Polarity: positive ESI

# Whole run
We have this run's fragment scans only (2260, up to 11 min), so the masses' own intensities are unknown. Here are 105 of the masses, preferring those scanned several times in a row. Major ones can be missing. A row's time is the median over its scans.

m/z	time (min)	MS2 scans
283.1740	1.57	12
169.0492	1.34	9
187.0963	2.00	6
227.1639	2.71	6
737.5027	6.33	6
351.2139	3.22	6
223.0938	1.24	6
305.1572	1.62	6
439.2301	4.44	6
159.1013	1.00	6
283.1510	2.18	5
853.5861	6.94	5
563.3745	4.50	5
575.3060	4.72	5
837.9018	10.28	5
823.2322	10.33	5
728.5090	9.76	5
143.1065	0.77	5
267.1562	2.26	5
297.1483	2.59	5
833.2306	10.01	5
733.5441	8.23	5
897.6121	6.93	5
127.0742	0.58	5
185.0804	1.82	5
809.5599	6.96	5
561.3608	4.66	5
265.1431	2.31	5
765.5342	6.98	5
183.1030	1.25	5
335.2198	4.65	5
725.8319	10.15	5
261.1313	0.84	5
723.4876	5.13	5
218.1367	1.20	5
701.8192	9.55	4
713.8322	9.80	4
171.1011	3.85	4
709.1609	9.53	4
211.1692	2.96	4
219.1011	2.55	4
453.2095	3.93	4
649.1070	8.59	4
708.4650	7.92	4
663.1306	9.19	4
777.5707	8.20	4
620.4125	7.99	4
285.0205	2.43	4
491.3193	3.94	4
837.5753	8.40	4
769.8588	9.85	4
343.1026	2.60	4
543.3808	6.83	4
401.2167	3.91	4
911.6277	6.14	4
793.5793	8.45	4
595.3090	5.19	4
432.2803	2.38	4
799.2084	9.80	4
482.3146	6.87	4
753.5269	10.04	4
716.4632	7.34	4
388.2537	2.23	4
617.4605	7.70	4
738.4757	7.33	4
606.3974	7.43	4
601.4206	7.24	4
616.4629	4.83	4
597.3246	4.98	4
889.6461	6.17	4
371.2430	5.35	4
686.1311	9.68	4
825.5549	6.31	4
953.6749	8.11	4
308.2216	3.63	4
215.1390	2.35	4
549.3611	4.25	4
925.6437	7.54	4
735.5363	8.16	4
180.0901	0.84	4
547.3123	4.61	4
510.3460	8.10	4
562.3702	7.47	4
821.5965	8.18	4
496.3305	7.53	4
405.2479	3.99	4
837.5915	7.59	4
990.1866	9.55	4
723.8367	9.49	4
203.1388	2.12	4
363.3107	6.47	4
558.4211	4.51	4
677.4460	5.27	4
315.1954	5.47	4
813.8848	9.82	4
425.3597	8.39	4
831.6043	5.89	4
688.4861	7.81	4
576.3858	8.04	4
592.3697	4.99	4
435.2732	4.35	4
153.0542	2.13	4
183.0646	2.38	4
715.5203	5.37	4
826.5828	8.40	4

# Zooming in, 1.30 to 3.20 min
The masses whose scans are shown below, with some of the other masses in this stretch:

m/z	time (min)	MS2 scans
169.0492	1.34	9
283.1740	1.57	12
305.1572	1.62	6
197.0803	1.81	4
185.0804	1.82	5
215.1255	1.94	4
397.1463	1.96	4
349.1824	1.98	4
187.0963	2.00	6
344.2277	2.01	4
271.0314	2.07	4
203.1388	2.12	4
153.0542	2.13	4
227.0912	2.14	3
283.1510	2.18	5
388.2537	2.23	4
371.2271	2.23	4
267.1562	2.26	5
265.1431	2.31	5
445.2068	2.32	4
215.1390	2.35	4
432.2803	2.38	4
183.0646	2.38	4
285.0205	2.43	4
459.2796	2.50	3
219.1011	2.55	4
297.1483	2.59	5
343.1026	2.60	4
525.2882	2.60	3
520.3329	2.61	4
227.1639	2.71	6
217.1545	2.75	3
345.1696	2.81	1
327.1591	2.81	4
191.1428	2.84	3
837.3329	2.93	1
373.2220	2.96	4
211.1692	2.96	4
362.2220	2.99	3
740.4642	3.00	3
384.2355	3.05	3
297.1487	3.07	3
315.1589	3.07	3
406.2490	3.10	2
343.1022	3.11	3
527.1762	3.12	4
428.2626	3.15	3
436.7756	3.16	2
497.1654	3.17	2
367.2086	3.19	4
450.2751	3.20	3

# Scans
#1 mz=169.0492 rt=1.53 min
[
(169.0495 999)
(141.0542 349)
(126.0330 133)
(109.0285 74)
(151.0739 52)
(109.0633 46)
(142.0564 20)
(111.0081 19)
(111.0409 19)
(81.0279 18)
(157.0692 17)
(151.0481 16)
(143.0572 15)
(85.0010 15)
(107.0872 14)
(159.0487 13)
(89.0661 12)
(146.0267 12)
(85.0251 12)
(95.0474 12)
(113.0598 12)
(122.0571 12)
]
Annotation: Likely formula C8H8O4 ([M+H]+, ion C8H9O4+).
Chance of each structure for C8H8O4 [M+H]+: 2,6-Dimethoxyquinone, COC1=CC(=O)C=C(OC)C1=O 26%; 3-methoxy-5-methylcyclohex-5-ene-1,2,4-trione, COC1C(=O)C(=O)C=C(C)C1=O 8%; none of these 66%
Peak assignments: 109.0285 C6H5O2+ (loss of C2H4O2); 111.0081 C5H3O3+ (loss of C3H6O); 141.0542 C7H9O3+ (loss of CO); 169.0495 C8H9O4+ precursor

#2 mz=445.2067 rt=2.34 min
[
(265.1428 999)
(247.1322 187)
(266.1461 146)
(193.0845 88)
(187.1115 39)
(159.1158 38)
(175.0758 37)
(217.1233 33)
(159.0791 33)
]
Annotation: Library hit: CC(C=CC1(O)C2(C)COC1(C)CC(OC1OC(CO)C(O)C(O)C1O)C2)=CC(=O)O; C21H32O10; [M+H]+. Regioisomers cannot be ruled out by MS2. (Lipids and lipid-like molecules / Prenol lipids).
Peak assignments: 159.1158 C12H15+; 175.0758 C11H11O2+; 187.1115 C13H15O+; 247.1322 C15H19O3+; 265.1428 C15H21O4+

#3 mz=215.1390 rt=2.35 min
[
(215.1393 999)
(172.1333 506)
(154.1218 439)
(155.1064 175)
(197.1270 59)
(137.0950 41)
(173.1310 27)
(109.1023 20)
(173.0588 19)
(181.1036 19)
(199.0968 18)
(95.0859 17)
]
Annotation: Likely formula C10H18N2O3 ([M+H]+, ion C10H19N2O3+).
Chance of each structure for C10H18N2O3 [M+H]+: Dethiobiotin, CC1NC(=O)NC1CCCCCC(=O)O 38%; 2-[1-[(carbamoylamino)methyl]cyclohexyl]acetic acid, NC(=O)NCC1(CC(=O)O)CCCCC1 16%; none of these 46%
Peak assignments: 137.0950 C9H13O+ (loss of CH6N2O2); 154.1218 C9H16NO+ (loss of CH3NO2); 155.1064 C9H15O2+ (loss of CH4N2O); 172.1333 C9H18NO2+ (loss of HNCO); 215.1393 C10H19N2O3+ precursor

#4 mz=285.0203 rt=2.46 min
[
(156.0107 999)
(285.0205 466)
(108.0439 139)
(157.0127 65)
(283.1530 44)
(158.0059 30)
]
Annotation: Best structure, with high confidence: Sulfachloropyridazine, Nc1ccc(S(=O)(=O)Nc2ccc(Cl)nn2)cc1 (C10H9ClN4O2S, [M+H]+). Class: Benzene and substituted derivatives.
Chance of each structure for C10H9ClN4O2S [M+H]+: Sulfachloropyridazine, Nc1ccc(S(=O)(=O)Nc2ccc(Cl)nn2)cc1 91%; Sulfaclozine, Nc1ccc(S(=O)(=O)Nc2cncc(Cl)n2)cc1 4%; none of these 5%
Peak assignments: 108.0439 C6H6NO+; 156.0107 C6H6NO2S+; 285.0205 C10H10ClN4O2S+ precursor

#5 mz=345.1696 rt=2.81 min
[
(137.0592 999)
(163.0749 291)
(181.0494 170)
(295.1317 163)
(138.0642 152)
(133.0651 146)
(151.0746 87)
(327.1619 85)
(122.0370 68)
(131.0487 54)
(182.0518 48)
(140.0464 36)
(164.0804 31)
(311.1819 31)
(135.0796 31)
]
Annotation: Composition C20H25O5+; not identified further. Class: Dibenzylbutane lignans.
Peak assignments: 131.0487 C9H7O+; 133.0651 C9H9O+; 137.0592 C8H9O2+; 151.0746 C9H11O2+; 163.0749 C10H11O2+; 181.0494 C9H9O4+; 295.1317 C19H19O3+

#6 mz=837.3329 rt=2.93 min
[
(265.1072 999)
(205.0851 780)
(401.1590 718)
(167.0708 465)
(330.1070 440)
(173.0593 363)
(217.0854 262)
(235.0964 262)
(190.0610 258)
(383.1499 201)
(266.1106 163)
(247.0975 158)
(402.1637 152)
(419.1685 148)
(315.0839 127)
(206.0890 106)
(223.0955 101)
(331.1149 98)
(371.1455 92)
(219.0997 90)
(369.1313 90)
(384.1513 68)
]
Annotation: Composition C44H53O16+; not identified further.
Peak assignments: 167.0708 C9H11O3+; 173.0593 C11H9O2+; 205.0851 C12H13O3+; 217.0854 C13H13O3+; 223.0955 C12H15O4+; 235.0964 C13H15O4+; 265.1072 C14H17O5+; 369.1313 C21H21O6+; 383.1499 C22H23O6+; 401.1590 C22H25O7+; 419.1685 C22H27O8+

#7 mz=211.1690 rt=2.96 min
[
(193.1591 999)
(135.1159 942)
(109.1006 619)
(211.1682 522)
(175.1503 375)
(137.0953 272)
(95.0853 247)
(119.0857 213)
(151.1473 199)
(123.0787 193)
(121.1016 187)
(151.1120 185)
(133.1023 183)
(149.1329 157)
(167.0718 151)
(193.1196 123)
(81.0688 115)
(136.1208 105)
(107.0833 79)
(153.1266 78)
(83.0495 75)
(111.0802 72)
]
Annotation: Composition C13H23O2+; not identified further. May be an in-source fragment.
Peak assignments: 81.0688 C6H9+; 83.0495 C5H7O+; 95.0853 C7H11+; 109.1006 C8H13+; 111.0802 C7H11O+; 121.1016 C9H13+ (loss of C4H10O2); 135.1159 C10H15+ (loss of C3H8O2); 137.0953 C9H13O+ (loss of C4H10O); 149.1329 C11H17+ (loss of C2H6O2); 151.1120 C10H15O+ (loss of C3H8O); 151.1473 C11H19+ (loss of C2H4O2); 153.1266 C10H17O+ (loss of C3H6O); 193.1591 C13H21O+ (loss of H2O); 211.1682 C13H23O2+ precursor

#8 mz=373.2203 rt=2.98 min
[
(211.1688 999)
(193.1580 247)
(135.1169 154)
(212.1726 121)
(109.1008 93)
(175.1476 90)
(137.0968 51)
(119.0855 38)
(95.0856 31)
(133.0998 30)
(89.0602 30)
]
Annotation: Composition C19H33O7+; not identified further. Class: Fatty Acyls.
Peak assignments: 109.1008 C8H13+; 135.1169 C10H15+; 175.1476 C13H19+; 193.1580 C13H21O+; 211.1688 C13H23O2+

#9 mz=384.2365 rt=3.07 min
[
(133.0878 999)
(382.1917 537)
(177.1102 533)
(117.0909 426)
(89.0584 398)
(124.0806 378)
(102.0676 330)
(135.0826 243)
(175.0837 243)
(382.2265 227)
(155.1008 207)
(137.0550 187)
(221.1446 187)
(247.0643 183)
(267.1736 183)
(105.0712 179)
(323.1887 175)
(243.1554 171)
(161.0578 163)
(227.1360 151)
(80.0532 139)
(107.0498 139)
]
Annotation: Tentative composition C20H34NO6+. This scan alone may not settle the call.

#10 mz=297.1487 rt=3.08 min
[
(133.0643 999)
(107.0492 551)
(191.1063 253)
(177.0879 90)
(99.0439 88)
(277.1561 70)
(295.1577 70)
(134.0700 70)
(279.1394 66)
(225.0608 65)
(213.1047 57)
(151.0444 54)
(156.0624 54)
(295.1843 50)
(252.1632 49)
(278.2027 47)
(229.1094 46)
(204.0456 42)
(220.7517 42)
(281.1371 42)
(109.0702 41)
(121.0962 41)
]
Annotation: Likely formula C19H20O3 ([M+H]+, ion C19H21O3+).
Peak assignments: 99.0439 C5H7O2+; 107.0492 C7H7O+; 133.0643 C9H9O+; 191.1063 C12H15O2+

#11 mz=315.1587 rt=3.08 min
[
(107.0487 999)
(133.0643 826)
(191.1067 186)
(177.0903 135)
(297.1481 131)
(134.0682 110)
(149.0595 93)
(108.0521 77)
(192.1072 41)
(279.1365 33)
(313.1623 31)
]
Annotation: [M+H]+ of C19H22O4. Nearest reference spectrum Platyphyllonol, O=C(CCc1ccc(O)cc1)CC(O)CCc1ccc(O)cc1; the fit is partial, so an isomer is as likely.
Peak assignments: 107.0487 C7H7O+; 133.0643 C9H9O+

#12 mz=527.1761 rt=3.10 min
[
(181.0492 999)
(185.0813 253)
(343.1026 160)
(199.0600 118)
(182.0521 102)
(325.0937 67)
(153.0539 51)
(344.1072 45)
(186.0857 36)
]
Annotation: [M+H]+ of C24H30O13; a weak lead is COc1cc(C(=O)OCC2OC(Oc3cc(OC)c(OC)c(OC)c3)C(O)C(O)C2O)cc(OC)c1O or something close to it. Class: Tannins.
Chance of each structure for C24H30O13 [M+H]+: COc1cc(C(=O)OCC2OC(Oc3cc(OC)c(OC)c(OC)c3)C(O)C(O)C2O)cc(OC)c1O 12%; COc1cc(OC)c(OC2OC(COC(=O)c3cc(OC)c(O)c(OC)c3)C(O)C(O)C2O)c(OC)c1 (in silico) 4%; none of these 84%
Peak assignments: 153.0539 C8H9O3+; 181.0492 C9H9O4+; 185.0813 C9H13O4+; 199.0600 C9H11O5+; 343.1026 C15H19O9+

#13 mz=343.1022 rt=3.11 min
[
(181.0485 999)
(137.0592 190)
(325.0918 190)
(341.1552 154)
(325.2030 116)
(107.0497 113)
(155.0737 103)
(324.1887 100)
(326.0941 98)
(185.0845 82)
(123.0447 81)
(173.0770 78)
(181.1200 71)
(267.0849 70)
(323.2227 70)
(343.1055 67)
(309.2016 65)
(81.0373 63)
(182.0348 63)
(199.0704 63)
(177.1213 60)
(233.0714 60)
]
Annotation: Likely formula C15H18O9 ([M+H]+, ion C15H19O9+).
Peak assignments: 107.0497 C7H7O+; 123.0447 C7H7O2+; 137.0592 C8H9O2+; 181.0485 C9H9O4+; 267.0849 C13H15O6+ (loss of C2H4O3); 325.0918 C15H17O8+ (loss of H2O); 343.1055 C15H19O9+ precursor

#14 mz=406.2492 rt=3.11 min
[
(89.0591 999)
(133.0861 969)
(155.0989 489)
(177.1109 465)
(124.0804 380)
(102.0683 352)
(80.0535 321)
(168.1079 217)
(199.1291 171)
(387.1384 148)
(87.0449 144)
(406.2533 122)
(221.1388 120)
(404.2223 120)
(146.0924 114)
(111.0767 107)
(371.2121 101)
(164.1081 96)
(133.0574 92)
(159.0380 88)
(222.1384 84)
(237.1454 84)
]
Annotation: Precursor loses H2O + NH3 to 371.2121. Fragments with one fitting formula: 133.0861 C6H13O3+, 89.0591 C4H9O2+.

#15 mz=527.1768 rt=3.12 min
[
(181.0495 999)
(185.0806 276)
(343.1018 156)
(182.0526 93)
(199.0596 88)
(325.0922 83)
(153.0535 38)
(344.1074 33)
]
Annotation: [M+H]+ of C24H30O13; a weak lead is COc1cc(C(=O)OCC2OC(Oc3cc(OC)c(OC)c(OC)c3)C(O)C(O)C2O)cc(OC)c1O or something close to it. Class: Tannins.
Chance of each structure for C24H30O13 [M+H]+: COc1cc(C(=O)OCC2OC(Oc3cc(OC)c(OC)c(OC)c3)C(O)C(O)C2O)cc(OC)c1O 12%; COc1cc(OC)c(OC2OC(COC(=O)c3cc(OC)c(O)c(OC)c3)C(O)C(O)C2O)c(OC)c1 (in silico) 4%; none of these 84%
Peak assignments: 181.0495 C9H9O4+; 185.0806 C9H13O4+; 199.0596 C9H11O5+; 325.0922 C15H17O8+; 343.1018 C15H19O9+

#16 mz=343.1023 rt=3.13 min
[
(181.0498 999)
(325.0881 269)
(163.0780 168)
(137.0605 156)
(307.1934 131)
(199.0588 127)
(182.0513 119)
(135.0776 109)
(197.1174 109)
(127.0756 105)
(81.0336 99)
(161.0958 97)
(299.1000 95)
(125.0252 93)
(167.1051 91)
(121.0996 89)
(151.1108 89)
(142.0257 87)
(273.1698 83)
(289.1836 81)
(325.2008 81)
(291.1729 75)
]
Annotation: Tentative composition C15H19O9+.
Peak assignments: 81.0336 C5H5O+; 127.0756 C7H11O2+; 137.0605 C8H9O2+; 151.1108 C10H15O+; 161.0958 C11H13O+; 181.0498 C9H9O4+; 197.1174 C11H17O3+; 199.0588 C9H11O5+

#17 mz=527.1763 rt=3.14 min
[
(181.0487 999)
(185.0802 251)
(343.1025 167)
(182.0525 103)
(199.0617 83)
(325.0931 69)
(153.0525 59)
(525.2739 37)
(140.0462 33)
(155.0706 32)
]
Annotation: [M+H]+ of C24H30O13; a weak lead is COc1cc(C(=O)OCC2OC(Oc3cc(OC)c(OC)c(OC)c3)C(O)C(O)C2O)cc(OC)c1O or something close to it. Class: Tannins.
Chance of each structure for C24H30O13 [M+H]+: COc1cc(C(=O)OCC2OC(Oc3cc(OC)c(OC)c(OC)c3)C(O)C(O)C2O)cc(OC)c1O 12%; COc1cc(OC)c(OC2OC(COC(=O)c3cc(OC)c(O)c(OC)c3)C(O)C(O)C2O)c(OC)c1 (in silico) 4%; none of these 84%
Peak assignments: 181.0487 C9H9O4+; 185.0802 C9H13O4+; 343.1025 C15H19O9+

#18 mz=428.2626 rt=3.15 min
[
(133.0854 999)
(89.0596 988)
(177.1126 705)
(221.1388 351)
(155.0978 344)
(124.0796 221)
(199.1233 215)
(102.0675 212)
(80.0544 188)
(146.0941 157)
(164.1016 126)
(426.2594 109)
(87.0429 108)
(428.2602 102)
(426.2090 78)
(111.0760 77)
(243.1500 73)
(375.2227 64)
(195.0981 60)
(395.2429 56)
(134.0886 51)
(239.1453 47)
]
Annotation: Tentative composition C22H38NO7+. This scan alone may not settle the call.
Peak assignments: 87.0429 C4H7O2+; 89.0596 C4H9O2+; 133.0854 C6H13O3+; 177.1126 C8H17O4+; 221.1388 C10H21O5+; 428.2602 C22H38NO7+ precursor

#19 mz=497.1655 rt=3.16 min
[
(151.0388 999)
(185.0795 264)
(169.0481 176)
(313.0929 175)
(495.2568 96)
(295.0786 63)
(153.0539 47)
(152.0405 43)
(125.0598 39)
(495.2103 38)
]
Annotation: Likely formula C23H28O12 ([M+H]+, ion C23H29O12+). This scan alone may not settle the call.
Peak assignments: 151.0388 C8H7O3+; 153.0539 C8H9O3+

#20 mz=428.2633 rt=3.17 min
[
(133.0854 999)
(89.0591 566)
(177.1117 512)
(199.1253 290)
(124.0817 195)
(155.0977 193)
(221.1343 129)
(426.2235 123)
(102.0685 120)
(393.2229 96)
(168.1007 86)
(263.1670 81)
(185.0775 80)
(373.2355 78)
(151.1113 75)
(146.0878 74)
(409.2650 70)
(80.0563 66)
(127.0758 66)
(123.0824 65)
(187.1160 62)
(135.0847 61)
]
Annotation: Tentative composition C22H38NO7+.
Peak assignments: 89.0591 C4H9O2+; 127.0758 C7H11O2+; 133.0854 C6H13O3+; 151.1113 C10H15O+; 168.1007 C9H14NO2+; 177.1117 C8H17O4+

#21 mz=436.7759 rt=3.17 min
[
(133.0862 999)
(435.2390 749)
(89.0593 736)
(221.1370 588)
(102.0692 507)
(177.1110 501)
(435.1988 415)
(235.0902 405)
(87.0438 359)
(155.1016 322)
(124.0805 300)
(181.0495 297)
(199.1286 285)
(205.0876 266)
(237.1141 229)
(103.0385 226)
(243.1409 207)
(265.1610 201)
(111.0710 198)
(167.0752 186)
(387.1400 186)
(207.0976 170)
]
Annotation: Fragments with one fitting formula: 133.0862 C6H13O3+, 103.0385 C4H7O3+, 89.0593 C4H9O2+, 87.0438 C4H7O2+.

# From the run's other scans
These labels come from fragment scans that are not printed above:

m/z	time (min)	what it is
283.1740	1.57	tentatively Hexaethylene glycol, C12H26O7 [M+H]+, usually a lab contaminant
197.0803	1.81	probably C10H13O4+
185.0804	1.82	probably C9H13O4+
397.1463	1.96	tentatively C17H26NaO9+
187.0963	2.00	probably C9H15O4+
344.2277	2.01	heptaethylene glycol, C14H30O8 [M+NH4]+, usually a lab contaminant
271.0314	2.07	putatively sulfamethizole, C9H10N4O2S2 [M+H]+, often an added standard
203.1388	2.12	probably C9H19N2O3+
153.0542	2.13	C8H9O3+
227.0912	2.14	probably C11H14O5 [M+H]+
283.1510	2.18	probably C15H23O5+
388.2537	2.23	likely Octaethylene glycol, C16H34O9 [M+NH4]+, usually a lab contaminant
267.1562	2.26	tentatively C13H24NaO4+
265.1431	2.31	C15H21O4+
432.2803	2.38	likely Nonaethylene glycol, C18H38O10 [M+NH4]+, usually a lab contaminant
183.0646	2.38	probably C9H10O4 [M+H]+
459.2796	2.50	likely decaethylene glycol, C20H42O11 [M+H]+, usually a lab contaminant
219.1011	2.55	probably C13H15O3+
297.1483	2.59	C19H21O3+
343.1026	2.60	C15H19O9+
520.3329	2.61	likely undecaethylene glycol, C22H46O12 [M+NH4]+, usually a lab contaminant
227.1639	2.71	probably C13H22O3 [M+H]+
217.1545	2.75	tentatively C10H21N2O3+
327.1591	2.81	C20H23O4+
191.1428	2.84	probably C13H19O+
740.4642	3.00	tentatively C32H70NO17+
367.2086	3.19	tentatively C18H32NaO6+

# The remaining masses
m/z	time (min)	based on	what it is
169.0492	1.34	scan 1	probably C8H8O4 [M+H]+
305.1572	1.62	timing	probably [M+Na]+ of the molecule that gives 283.1740 (tentatively Hexaethylene glycol), usually a lab contaminant
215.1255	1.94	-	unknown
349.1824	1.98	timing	probably [M+Na]+ of the molecule that gives 344.2277 (heptaethylene glycol), usually a lab contaminant
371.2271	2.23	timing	probably [M+H]+ of the molecule that gives 388.2537 (likely Octaethylene glycol), usually a lab contaminant
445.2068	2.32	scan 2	putatively CC(C=CC1(O)C2(C)COC1(C)CC(OC1OC(CO)C(O)C(O)C1O)C2)=CC(=O)O or an isomer, C21H32O10 [M+H]+
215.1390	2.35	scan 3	probably C10H18N2O3 [M+H]+
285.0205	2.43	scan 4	Sulfachloropyridazine, C10H9ClN4O2S [M+H]+, often an added standard
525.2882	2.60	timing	probably [M+Na]+ of the molecule that gives 520.3329 (likely undecaethylene glycol), usually a lab contaminant
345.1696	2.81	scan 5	C20H25O5+
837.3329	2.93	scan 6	C44H53O16+
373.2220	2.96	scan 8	C19H33O7+
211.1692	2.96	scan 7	C13H23O2+
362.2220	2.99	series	likely a PEG-type polymer or detergent, in a series with steps of C2H4O
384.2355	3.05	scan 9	tentatively C20H34NO6+, in a PEG-type series, so probably a contaminant
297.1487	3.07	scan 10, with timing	probably [M+H-H2O]+ of the molecule that gives 315.1589 (tentatively Platyphyllonol or an isomer)
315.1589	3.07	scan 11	tentatively Platyphyllonol or an isomer, C19H22O4 [M+H]+
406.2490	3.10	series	likely a PEG-type polymer or detergent, in a series with steps of C2H4O
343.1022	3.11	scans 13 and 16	probably C15H18O9 [M+H]+
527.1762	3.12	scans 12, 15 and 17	tentatively COc1cc(C(=O)OCC2OC(Oc3cc(OC)c(OC)c(OC)c3)C(O)C(O)C2O)cc(OC)c1O or an isomer, C24H30O13 [M+H]+
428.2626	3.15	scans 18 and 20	tentatively C22H38NO7+, in a PEG-type series, so probably a contaminant
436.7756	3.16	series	likely a PEG-type polymer or detergent, in a series with steps of C2H4O
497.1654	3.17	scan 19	probably C23H28O12 [M+H]+
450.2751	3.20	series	likely a PEG-type polymer or detergent, in a series with steps of C2H4O

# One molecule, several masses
- At 1.57 min, 2 masses probably come from one molecule, tentatively Hexaethylene glycol (C12H26O7), usually a lab contaminant: 283.1740 [M+H]+ and 305.1572 [M+Na]+.
- At 2.01 min, 2 masses probably come from one molecule, heptaethylene glycol (C14H30O8), usually a lab contaminant: 344.2277 [M+NH4]+ and 349.1824 [M+Na]+.
- At 2.23 min, 2 masses probably come from one molecule, likely Octaethylene glycol (C16H34O9), usually a lab contaminant: 388.2537 [M+NH4]+ and 371.2271 [M+H]+.
- At 2.61 min, 2 masses probably come from one molecule, likely undecaethylene glycol (C22H46O12), usually a lab contaminant: 520.3329 [M+NH4]+ and 525.2882 [M+Na]+.
- At 3.07 min, 2 masses probably come from one molecule, tentatively Platyphyllonol or an isomer (C19H22O4): 315.1589 [M+H]+ and 297.1487 [M+H-H2O]+.